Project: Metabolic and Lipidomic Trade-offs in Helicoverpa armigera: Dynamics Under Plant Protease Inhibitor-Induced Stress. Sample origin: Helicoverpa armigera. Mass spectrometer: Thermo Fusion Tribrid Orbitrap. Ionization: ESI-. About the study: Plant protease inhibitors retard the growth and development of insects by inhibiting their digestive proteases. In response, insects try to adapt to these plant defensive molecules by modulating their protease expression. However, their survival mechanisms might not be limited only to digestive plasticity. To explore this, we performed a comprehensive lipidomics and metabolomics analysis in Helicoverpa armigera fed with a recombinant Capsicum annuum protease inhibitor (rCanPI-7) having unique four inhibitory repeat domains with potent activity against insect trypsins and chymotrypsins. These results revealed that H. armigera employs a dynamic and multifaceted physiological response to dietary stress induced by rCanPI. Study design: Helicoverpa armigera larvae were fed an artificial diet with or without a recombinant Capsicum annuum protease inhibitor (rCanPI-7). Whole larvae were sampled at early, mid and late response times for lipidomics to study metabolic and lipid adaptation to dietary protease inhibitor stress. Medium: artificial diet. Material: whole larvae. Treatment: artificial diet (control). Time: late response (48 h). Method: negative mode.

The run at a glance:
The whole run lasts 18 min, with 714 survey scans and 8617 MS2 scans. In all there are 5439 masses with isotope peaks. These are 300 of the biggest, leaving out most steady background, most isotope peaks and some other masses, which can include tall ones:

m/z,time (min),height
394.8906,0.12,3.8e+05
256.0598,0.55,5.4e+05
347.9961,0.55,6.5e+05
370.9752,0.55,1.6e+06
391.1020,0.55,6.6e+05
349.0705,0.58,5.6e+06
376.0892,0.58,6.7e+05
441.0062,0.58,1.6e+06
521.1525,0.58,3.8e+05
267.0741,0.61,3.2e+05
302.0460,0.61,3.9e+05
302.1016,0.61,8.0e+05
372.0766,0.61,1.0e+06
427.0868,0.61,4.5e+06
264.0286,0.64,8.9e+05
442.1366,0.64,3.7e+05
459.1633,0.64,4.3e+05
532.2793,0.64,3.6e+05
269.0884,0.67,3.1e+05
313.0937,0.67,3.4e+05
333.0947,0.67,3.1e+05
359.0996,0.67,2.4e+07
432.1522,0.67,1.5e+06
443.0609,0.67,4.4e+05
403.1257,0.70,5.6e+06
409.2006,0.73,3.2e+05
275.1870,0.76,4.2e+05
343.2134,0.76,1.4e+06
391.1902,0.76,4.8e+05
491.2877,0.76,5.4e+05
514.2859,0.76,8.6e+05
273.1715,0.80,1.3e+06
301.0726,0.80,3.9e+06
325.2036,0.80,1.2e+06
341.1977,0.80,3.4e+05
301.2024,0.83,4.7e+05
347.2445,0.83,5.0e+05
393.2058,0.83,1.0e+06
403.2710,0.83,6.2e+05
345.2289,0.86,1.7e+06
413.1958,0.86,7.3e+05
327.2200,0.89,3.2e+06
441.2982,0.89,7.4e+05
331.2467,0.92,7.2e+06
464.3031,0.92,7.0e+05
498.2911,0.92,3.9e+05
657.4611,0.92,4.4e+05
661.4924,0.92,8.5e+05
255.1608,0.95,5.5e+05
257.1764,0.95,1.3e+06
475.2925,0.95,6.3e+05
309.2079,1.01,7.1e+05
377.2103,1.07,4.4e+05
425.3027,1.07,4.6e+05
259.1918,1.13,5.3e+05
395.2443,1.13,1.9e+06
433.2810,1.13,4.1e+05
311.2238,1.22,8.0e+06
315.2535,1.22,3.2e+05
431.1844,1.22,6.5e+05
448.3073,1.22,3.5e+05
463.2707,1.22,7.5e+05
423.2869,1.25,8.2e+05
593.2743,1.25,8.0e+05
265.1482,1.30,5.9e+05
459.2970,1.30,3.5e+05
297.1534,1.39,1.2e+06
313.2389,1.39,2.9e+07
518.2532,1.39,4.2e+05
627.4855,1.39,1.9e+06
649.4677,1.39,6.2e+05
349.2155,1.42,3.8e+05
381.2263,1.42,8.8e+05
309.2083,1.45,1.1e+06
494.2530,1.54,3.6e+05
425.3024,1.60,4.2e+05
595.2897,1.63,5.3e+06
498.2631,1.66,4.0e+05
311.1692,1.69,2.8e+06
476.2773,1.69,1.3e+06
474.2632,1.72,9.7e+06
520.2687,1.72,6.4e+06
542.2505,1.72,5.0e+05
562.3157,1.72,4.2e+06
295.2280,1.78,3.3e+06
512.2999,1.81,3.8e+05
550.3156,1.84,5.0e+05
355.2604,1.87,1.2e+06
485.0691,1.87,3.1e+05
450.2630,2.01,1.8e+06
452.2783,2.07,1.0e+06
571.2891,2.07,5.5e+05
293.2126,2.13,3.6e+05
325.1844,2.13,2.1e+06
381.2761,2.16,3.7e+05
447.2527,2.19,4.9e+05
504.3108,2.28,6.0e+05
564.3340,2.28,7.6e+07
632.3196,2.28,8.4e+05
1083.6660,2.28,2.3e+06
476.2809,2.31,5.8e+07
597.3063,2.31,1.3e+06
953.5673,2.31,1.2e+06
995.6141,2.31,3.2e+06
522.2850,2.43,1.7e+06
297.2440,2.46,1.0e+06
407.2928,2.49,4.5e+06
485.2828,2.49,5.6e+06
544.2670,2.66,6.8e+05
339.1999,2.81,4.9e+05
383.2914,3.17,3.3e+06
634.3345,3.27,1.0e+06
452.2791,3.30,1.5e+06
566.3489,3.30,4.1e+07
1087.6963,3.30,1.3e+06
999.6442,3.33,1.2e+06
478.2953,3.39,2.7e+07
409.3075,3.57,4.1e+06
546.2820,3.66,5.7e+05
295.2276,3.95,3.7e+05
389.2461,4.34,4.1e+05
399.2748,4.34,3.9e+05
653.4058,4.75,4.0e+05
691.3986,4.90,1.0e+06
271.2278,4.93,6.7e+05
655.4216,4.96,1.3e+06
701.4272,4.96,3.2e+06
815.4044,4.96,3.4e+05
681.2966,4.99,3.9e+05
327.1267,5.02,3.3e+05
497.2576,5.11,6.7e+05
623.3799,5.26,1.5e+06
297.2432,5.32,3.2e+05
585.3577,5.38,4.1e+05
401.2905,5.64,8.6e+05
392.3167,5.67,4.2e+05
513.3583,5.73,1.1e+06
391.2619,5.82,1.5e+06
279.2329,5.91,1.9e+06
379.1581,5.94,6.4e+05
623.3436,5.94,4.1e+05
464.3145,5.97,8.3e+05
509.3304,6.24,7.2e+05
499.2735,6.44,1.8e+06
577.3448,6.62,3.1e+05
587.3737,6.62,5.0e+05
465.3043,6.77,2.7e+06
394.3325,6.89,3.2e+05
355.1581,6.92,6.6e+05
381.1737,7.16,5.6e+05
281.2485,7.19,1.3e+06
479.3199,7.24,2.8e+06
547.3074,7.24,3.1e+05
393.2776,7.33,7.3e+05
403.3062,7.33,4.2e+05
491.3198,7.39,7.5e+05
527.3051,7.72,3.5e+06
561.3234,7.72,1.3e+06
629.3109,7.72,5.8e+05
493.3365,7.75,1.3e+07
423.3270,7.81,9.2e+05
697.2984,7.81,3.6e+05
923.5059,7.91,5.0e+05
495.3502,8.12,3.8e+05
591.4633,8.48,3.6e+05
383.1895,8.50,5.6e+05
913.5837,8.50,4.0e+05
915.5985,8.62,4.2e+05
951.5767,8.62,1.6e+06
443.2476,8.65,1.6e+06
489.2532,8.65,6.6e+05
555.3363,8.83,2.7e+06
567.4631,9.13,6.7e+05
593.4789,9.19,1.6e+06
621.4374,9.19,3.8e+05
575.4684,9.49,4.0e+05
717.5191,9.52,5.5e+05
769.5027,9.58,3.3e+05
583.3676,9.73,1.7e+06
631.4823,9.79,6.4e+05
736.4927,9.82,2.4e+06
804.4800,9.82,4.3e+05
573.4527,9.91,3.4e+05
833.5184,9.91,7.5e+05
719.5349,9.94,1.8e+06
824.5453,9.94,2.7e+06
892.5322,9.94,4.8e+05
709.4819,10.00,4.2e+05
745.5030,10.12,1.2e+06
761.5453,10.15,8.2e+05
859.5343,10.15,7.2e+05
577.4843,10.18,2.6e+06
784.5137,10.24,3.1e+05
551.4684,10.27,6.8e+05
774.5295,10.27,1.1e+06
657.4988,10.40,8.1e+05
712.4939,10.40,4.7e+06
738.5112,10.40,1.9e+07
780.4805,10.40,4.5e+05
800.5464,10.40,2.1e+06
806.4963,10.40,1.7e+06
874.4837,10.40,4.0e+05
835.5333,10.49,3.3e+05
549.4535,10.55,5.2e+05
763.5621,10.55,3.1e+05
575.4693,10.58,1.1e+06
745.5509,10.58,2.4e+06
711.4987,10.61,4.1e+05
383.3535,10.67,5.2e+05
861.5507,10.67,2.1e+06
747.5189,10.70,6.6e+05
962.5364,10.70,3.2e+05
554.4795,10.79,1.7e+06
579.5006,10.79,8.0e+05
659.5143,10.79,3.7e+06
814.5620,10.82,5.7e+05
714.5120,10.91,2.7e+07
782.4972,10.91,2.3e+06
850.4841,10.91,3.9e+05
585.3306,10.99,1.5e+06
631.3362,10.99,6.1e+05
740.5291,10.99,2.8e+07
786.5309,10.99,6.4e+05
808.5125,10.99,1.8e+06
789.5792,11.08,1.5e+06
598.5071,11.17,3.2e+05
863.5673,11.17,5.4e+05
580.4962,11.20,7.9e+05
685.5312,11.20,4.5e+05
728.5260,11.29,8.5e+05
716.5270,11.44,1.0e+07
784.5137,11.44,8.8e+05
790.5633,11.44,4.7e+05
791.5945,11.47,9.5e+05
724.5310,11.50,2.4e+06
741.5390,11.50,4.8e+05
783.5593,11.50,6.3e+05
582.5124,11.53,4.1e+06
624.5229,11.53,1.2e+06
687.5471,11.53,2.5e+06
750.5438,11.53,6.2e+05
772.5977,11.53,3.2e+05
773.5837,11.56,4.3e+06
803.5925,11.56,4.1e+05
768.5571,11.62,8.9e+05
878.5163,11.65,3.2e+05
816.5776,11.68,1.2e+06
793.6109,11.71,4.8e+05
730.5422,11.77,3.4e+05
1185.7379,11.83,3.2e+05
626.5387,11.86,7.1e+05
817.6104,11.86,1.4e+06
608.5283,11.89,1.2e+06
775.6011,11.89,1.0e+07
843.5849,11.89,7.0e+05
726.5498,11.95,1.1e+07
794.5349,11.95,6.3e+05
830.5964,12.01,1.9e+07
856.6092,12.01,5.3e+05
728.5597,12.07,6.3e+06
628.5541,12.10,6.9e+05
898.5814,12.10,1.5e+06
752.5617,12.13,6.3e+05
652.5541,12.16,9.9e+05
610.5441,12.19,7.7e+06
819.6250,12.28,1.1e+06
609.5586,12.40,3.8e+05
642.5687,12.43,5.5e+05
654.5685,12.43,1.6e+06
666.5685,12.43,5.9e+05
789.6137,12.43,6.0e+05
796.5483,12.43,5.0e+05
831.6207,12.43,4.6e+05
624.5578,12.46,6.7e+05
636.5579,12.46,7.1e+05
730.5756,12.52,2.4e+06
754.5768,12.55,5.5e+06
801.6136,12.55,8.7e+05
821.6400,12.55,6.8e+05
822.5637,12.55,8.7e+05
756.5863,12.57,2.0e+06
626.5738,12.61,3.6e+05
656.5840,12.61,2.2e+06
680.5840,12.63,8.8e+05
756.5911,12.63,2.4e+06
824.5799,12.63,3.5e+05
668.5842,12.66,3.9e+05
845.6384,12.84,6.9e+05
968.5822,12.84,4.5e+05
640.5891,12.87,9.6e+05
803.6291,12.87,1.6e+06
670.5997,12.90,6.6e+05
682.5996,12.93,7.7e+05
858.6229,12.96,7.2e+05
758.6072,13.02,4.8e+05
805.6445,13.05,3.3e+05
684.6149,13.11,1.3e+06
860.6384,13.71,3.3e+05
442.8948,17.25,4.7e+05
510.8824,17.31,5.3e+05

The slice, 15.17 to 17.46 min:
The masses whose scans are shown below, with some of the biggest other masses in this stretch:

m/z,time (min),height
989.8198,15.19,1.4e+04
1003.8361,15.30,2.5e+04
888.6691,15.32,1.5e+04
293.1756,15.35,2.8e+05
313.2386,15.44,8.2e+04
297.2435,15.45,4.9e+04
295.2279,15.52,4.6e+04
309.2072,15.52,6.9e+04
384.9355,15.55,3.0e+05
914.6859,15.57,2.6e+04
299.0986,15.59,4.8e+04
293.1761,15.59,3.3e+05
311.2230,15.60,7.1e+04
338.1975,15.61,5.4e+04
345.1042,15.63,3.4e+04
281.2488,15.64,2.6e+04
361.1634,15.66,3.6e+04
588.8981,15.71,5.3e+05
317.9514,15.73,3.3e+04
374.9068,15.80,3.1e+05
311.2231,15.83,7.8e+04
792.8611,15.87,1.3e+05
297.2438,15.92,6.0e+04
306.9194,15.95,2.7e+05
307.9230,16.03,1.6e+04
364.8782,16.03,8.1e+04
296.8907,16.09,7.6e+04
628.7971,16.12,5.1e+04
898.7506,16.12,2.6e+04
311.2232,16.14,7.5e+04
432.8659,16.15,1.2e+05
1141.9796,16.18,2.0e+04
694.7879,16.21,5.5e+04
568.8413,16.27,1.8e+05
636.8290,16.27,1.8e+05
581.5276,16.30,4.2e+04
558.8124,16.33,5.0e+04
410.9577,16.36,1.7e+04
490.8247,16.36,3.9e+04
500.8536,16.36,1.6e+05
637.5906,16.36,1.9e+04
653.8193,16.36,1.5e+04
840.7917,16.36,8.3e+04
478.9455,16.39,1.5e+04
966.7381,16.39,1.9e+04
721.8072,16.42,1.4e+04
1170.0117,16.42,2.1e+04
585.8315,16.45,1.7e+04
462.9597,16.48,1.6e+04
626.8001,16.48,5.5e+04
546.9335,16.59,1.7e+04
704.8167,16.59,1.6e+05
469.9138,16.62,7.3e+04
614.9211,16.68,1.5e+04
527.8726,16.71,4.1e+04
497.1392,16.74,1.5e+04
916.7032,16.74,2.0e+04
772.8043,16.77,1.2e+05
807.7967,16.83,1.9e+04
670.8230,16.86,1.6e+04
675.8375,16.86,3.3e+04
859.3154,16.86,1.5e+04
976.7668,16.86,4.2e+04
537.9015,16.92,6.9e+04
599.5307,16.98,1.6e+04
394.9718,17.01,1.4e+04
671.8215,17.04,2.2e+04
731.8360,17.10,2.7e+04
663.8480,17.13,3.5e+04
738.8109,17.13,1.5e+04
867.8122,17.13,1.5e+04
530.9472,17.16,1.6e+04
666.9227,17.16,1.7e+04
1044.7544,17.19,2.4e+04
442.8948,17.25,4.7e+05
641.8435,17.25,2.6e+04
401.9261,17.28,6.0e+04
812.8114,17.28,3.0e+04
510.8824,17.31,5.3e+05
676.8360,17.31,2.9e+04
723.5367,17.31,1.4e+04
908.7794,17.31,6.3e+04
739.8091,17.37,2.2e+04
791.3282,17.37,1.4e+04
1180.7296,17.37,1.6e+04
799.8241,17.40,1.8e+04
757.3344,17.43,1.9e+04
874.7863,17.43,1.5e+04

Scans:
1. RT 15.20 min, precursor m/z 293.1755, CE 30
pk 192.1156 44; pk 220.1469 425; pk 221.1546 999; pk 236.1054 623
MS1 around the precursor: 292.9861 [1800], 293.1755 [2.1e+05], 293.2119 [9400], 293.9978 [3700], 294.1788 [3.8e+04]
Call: Ranked ion formulas (unconfirmed): C17H25O4- 0.89. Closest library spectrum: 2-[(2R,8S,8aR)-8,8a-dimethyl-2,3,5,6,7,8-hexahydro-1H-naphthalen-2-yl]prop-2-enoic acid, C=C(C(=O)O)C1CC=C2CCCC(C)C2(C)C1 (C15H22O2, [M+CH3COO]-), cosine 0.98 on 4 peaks; too weak to name it.

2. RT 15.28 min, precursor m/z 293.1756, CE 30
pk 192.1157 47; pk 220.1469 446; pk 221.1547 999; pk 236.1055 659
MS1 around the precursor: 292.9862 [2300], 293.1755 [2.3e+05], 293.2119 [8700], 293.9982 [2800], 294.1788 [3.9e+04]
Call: Ranked ion formulas (unconfirmed): C17H25O4- 0.89. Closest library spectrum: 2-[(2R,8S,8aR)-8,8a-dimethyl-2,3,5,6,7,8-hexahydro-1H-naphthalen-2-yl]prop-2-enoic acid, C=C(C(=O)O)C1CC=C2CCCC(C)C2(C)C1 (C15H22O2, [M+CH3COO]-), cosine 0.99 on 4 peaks; too weak to name it.

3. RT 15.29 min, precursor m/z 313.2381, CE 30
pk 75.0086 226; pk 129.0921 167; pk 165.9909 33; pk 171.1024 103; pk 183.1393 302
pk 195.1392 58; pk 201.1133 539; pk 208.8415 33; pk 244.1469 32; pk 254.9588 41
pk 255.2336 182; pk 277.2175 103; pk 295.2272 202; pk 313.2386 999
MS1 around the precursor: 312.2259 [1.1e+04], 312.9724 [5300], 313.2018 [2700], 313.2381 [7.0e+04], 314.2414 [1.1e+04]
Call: Likely the lipid FA 18:1;O2 (C18H34O4, [M-H]-).
Peak formulas, by exact mass:
- m/z 75.0086 C2H3O3-
- m/z 129.0921 C7H13O2-
- m/z 171.1024 C9H15O3-
- m/z 183.1393 C11H19O2-
- m/z 195.1392 C12H19O2-
- m/z 201.1133 C10H17O4-
- m/z 255.2336 C16H31O2-
- m/z 277.2175 C18H29O2-
- m/z 295.2272 C18H31O3-
- m/z 313.2386 C18H33O4- precursor

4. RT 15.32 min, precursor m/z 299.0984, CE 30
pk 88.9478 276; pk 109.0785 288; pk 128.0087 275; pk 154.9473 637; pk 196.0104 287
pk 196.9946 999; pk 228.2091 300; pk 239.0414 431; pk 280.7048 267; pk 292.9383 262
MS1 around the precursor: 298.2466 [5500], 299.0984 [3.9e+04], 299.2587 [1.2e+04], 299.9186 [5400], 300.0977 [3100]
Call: Tentative composition C10H19O10-. A better scan would help confirm this. Much of the strong signal is not assigned to this ion.

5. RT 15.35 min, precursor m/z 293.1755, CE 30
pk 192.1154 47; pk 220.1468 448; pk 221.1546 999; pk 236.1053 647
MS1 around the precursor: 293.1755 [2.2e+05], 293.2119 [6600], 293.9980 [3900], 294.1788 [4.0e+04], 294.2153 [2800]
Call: Ranked ion formulas (unconfirmed): C17H25O4- 0.89. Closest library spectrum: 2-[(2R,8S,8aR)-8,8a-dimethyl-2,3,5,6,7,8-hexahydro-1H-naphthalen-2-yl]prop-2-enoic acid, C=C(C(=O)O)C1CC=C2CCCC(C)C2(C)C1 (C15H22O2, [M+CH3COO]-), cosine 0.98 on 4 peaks; too weak to name it.

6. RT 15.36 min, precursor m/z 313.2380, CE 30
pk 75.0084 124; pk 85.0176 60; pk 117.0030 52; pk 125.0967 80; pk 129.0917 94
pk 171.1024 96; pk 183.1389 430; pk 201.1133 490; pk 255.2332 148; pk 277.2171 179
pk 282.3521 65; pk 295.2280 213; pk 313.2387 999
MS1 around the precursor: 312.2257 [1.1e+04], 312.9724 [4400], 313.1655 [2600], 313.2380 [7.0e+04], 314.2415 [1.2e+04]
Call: Likely the lipid FA 18:1;O2 (C18H34O4, [M-H]-).
Peak formulas, by exact mass:
- m/z 75.0084 C2H3O3-
- m/z 125.0967 C8H13O-
- m/z 129.0917 C7H13O2-
- m/z 171.1024 C9H15O3-
- m/z 183.1389 C11H19O2-
- m/z 201.1133 C10H17O4-
- m/z 255.2332 C16H31O2-
- m/z 277.2171 C18H29O2-
- m/z 295.2280 C18H31O3-
- m/z 313.2387 C18H33O4- precursor

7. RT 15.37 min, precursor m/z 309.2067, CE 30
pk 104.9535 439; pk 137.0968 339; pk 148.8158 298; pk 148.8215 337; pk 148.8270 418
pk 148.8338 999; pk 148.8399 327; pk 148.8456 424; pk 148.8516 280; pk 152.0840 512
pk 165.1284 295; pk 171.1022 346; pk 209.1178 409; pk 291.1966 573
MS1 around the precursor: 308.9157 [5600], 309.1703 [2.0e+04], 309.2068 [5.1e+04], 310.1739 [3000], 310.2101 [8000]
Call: Composition C18H29O4-; not identified further. Much of the strong signal is not assigned to this ion.

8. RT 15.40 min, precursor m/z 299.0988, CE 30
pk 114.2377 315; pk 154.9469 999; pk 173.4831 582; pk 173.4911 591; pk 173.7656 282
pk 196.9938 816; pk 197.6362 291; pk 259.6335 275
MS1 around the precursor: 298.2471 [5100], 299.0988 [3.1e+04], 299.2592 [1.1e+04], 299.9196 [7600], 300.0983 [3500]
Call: Tentative composition C10H19O10-. A better scan would help confirm this. Much of the strong signal is not assigned to this ion.

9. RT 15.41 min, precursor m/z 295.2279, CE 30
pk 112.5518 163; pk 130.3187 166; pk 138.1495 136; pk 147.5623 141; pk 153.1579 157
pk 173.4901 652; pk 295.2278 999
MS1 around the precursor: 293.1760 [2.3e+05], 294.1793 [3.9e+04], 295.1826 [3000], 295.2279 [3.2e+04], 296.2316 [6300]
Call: Tentative composition C18H31O3-. A better scan would help confirm this. Much of the strong signal is not assigned to this ion.

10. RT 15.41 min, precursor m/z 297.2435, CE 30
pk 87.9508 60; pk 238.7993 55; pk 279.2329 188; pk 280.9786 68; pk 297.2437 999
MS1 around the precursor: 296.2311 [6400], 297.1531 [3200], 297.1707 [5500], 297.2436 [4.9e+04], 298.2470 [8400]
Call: Composition C18H33O3-; not identified further. Likely class: Fatty Acyls.
Peak formulas, by exact mass:
- m/z 279.2329 C18H31O2-
- m/z 297.2437 C18H33O3- precursor

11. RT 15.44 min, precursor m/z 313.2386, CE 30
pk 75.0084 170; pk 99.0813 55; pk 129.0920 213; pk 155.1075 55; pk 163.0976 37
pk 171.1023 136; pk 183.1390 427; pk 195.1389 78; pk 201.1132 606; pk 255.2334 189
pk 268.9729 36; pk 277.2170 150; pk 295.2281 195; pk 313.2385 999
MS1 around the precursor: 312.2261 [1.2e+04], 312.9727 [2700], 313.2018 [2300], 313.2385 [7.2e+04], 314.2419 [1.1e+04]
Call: C18H33O4-; most likely C18H34O4 as [M-H]-. No structure assigned. Likely class: Fatty Acyls.
Peak formulas, by exact mass:
- m/z 75.0084 C2H3O3-
- m/z 99.0813 C6H11O-
- m/z 129.0920 C7H13O2-
- m/z 155.1075 C9H15O2-
- m/z 163.0976 C7H15O4-
- m/z 171.1023 C9H15O3-
- m/z 183.1390 C11H19O2-
- m/z 195.1389 C12H19O2-
- m/z 201.1132 C10H17O4-
- m/z 255.2334 C16H31O2-
- m/z 277.2170 C18H29O2-
- m/z 295.2281 C18H31O3-
- m/z 313.2385 C18H33O4- precursor

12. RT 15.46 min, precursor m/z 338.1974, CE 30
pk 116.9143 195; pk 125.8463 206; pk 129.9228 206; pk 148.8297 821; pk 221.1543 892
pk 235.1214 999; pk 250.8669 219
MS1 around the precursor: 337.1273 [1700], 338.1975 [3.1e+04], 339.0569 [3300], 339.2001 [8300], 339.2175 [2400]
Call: Tentative composition C18H28NO5-. A better scan would help confirm this.

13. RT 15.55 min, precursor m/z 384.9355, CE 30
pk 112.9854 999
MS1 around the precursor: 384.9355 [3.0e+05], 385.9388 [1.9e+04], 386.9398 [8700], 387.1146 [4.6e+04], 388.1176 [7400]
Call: Likely inorganic or metal-containing ion. A better scan would help confirm this.

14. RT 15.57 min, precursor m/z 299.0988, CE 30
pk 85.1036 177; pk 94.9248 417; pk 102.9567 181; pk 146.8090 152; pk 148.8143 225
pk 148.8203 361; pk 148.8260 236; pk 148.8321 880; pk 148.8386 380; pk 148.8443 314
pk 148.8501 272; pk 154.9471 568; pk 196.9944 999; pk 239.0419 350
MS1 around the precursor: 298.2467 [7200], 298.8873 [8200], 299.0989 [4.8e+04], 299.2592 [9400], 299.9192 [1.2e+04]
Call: Tentative composition C10H19O10-. A better scan would help confirm this. Much of the strong signal is not assigned to this ion.

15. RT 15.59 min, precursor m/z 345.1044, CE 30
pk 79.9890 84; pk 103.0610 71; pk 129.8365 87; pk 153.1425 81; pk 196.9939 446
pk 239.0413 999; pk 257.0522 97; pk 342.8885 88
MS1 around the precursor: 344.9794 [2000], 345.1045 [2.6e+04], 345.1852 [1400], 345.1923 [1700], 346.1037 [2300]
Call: Tentative composition C11H21O12-. This ion alone may not settle the call.
Peak formulas, by exact mass:
- m/z 239.0413 C7H11O9-
- m/z 257.0522 C7H13O10-

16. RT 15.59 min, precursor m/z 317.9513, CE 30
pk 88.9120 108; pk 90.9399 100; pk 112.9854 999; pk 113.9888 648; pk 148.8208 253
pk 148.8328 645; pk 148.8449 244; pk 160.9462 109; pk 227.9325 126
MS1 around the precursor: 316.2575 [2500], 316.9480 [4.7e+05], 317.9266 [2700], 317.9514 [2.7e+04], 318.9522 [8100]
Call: Likely inorganic or metal-containing ion.

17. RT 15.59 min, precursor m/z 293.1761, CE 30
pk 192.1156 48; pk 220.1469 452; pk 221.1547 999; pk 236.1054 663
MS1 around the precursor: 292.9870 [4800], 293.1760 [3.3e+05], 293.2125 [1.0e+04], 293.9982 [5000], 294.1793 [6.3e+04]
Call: Precursor ion composition C17H25O4-; no structure assigned.
Peak formulas, by exact mass:
- m/z 220.1469 C14H20O2-•
- m/z 221.1547 C14H21O2-
- m/z 236.1054 C13H16O4-•

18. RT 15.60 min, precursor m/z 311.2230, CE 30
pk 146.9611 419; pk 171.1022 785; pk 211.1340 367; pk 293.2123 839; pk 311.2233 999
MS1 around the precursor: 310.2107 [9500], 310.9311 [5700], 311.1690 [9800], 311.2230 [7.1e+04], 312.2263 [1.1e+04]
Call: Composition C18H31O4-; not identified further.
Peak formulas, by exact mass:
- m/z 171.1022 C9H15O3-
- m/z 211.1340 C12H19O3-
- m/z 293.2123 C18H29O3-
- m/z 311.2233 C18H31O4- precursor

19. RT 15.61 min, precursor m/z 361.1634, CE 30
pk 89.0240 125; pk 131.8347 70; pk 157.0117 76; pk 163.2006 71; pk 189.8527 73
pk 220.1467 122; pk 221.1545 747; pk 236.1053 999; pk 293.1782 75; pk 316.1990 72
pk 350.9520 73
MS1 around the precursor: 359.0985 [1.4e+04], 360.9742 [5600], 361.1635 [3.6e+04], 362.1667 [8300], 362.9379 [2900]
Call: [M-H+HCOONa]- of C17H26O4; best candidate, uncertain: CC(C)(C)C1=CC(O)(CCC(=O)O)C=C(C(C)(C)C)C1=O. This ion alone may not settle the call.
Peak formulas, by exact mass:
- m/z 89.0240 C3H5O3-
- m/z 157.0117 C4H6NaO5-
- m/z 220.1467 C14H20O2-•
- m/z 221.1545 C14H21O2-
- m/z 236.1053 C13H16O4-•

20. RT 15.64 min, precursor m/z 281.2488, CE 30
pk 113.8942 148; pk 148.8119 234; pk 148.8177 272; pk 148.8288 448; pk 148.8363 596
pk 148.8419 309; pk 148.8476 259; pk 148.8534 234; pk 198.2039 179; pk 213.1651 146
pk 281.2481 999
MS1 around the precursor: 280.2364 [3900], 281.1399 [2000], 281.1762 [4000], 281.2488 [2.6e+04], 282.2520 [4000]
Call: Likely inorganic or metal-containing ion.

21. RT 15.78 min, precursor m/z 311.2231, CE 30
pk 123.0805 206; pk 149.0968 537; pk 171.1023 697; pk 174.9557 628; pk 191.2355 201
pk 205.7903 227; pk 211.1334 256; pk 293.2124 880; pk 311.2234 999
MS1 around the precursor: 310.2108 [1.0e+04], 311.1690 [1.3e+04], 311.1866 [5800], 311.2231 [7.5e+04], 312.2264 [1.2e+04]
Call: Composition C18H31O4-; not identified further.
Peak formulas, by exact mass:
- m/z 123.0805 C8H11O-
- m/z 149.0968 C10H13O-
- m/z 171.1023 C9H15O3-
- m/z 211.1334 C12H19O3-
- m/z 293.2124 C18H29O3-
- m/z 311.2234 C18H31O4- precursor

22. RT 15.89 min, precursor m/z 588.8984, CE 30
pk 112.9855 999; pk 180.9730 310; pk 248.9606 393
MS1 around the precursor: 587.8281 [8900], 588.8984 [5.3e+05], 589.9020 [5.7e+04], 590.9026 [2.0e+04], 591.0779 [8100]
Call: Likely inorganic or metal-containing ion.

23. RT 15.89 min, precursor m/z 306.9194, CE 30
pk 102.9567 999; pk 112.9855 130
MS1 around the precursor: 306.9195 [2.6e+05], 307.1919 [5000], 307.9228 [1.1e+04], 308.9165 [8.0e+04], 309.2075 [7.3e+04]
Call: Reads as salt cluster ion (C4H4O8ClNa4-).

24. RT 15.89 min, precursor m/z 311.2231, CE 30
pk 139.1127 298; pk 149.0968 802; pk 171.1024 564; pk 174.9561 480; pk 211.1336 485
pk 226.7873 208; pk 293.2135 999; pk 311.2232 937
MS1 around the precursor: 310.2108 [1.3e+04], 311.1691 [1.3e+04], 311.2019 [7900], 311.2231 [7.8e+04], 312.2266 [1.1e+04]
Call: Composition C18H31O4-; not identified further.
Peak formulas, by exact mass:
- m/z 139.1127 C9H15O-
- m/z 149.0968 C10H13O-
- m/z 171.1024 C9H15O3-
- m/z 211.1336 C12H19O3-
- m/z 293.2135 C18H29O3-
- m/z 311.2232 C18H31O4- precursor

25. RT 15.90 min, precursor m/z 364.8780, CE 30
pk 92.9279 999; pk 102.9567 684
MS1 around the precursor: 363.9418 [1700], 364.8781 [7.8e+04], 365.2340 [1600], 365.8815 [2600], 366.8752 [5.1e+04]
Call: Likely inorganic or metal-containing ion.

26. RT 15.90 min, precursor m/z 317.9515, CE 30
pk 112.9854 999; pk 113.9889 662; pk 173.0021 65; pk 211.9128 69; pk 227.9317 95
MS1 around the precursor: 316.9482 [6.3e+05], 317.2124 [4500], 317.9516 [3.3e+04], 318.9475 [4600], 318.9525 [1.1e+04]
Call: Likely inorganic or metal-containing ion. A better scan would help confirm this.

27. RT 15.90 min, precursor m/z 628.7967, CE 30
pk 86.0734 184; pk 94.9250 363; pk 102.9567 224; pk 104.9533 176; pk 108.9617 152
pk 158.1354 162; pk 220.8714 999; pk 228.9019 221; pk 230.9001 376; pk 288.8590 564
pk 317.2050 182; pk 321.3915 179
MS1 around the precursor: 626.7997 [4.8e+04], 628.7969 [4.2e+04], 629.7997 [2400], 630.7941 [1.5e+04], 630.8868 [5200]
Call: Likely inorganic or metal-containing ion.

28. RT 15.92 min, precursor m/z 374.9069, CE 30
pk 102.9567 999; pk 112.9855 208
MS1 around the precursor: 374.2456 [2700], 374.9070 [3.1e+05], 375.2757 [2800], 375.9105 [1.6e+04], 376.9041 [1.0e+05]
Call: Reads as salt cluster ion (C5H5O10ClNa5-).

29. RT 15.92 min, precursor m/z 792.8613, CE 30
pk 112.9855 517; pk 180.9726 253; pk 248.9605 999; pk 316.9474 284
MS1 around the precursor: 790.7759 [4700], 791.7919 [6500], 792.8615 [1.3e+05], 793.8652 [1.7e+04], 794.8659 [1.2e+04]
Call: Reads as salt cluster ion (C12H8O20F6Na9-).

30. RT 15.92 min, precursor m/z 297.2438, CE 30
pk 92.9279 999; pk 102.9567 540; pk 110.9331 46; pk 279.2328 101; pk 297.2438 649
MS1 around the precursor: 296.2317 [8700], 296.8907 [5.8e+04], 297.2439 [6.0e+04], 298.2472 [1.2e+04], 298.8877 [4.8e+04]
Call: Likely inorganic or metal-containing ion. The spectrum may be mixed.

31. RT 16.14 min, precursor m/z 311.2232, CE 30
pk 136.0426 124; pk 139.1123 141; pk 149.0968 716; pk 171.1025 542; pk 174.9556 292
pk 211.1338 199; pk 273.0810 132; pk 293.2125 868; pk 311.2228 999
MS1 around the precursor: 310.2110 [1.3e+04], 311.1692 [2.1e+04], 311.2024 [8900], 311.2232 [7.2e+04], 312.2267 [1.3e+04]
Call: Composition C18H31O4-; not identified further.
Peak formulas, by exact mass:
- m/z 139.1123 C9H15O-
- m/z 149.0968 C10H13O-
- m/z 171.1025 C9H15O3-
- m/z 211.1338 C12H19O3-
- m/z 293.2125 C18H29O3-
- m/z 311.2228 C18H31O4- precursor

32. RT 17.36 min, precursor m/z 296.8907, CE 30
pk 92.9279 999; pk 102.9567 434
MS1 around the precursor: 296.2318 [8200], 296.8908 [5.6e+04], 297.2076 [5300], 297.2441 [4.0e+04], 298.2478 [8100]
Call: Reads as salt cluster ion (C3H3O6Cl2Na4-).

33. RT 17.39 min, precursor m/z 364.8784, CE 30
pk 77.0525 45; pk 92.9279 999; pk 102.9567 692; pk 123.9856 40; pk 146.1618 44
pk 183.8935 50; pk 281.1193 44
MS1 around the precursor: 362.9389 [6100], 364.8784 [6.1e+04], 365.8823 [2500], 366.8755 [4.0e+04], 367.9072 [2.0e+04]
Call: Likely inorganic or metal-containing ion.

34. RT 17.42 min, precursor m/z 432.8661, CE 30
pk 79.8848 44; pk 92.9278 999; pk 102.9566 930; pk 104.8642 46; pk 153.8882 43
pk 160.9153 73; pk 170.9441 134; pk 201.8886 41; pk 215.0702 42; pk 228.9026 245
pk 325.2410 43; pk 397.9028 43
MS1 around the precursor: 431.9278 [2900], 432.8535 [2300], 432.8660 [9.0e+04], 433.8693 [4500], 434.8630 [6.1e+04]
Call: Likely inorganic or metal-containing ion.

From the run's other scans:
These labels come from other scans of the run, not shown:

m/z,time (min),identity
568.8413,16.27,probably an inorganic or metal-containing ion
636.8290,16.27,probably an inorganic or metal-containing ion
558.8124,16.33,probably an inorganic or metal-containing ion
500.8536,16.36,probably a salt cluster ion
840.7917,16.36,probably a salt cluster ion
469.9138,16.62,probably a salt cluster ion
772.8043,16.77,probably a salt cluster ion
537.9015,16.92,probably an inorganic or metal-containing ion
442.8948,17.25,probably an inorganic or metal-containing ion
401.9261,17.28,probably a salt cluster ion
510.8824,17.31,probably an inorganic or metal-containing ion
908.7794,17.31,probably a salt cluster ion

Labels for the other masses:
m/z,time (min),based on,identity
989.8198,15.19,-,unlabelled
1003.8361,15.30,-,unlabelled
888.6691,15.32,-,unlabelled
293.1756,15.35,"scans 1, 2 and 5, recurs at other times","unlabelled (perhaps background, or a peak's tail)"
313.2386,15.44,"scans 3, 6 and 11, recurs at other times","likely FA 18:1;O2, C18H34O4 [M-H]- (perhaps background, or a peak's tail)"
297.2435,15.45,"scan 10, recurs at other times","C18H33O3- (perhaps background, or a peak's tail)"
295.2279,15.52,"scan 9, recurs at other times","tentatively C18H31O3- (the spectrum may be mixed) (perhaps background, or a peak's tail)"
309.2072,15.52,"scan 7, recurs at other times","probably C18H29O4- (the spectrum may be mixed) (perhaps background, or a peak's tail)"
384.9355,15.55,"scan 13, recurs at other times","probably an inorganic or metal-containing ion (perhaps background, or a peak's tail)"
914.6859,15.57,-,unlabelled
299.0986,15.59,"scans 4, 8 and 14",tentatively C10H19O10- (the spectrum may be mixed)
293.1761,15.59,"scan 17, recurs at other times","C17H25O4- (perhaps background, or a peak's tail)"
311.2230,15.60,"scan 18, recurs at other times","C18H31O4- (perhaps background, or a peak's tail)"
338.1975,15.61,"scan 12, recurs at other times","tentatively C18H28NO5- (perhaps background, or a peak's tail)"
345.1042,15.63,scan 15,tentatively C11H21O12-
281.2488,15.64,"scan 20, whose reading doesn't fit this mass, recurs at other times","unlabelled (perhaps background, or a peak's tail)"
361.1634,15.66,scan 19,"tentatively CC(C)(C)C1=CC(O)(CCC(=O)O)C=C(C(C)(C)C)C1=O, C17H26O4 [M-H+HCOONa]-, usually a lab contaminant"
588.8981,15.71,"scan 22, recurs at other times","probably an inorganic or metal-containing ion (perhaps background, or a peak's tail)"
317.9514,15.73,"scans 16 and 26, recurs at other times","probably an inorganic or metal-containing ion (perhaps background, or a peak's tail)"
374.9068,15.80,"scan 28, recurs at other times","probably a salt cluster ion (perhaps background, or a peak's tail)"
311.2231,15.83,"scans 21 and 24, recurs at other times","C18H31O4- (perhaps background, or a peak's tail)"
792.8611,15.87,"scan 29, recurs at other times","probably a salt cluster ion (perhaps background, or a peak's tail)"
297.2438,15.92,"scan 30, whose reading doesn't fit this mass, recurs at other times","unlabelled (perhaps background, or a peak's tail)"
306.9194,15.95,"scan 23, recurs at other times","probably a salt cluster ion (perhaps background, or a peak's tail)"
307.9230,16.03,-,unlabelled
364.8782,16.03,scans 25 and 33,probably an inorganic or metal-containing ion
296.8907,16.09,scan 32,probably a salt cluster ion
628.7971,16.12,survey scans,probably an isotope peak of 626.8001
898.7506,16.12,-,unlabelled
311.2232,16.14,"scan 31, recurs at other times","C18H31O4- (perhaps background, or a peak's tail)"
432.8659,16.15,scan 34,probably an inorganic or metal-containing ion
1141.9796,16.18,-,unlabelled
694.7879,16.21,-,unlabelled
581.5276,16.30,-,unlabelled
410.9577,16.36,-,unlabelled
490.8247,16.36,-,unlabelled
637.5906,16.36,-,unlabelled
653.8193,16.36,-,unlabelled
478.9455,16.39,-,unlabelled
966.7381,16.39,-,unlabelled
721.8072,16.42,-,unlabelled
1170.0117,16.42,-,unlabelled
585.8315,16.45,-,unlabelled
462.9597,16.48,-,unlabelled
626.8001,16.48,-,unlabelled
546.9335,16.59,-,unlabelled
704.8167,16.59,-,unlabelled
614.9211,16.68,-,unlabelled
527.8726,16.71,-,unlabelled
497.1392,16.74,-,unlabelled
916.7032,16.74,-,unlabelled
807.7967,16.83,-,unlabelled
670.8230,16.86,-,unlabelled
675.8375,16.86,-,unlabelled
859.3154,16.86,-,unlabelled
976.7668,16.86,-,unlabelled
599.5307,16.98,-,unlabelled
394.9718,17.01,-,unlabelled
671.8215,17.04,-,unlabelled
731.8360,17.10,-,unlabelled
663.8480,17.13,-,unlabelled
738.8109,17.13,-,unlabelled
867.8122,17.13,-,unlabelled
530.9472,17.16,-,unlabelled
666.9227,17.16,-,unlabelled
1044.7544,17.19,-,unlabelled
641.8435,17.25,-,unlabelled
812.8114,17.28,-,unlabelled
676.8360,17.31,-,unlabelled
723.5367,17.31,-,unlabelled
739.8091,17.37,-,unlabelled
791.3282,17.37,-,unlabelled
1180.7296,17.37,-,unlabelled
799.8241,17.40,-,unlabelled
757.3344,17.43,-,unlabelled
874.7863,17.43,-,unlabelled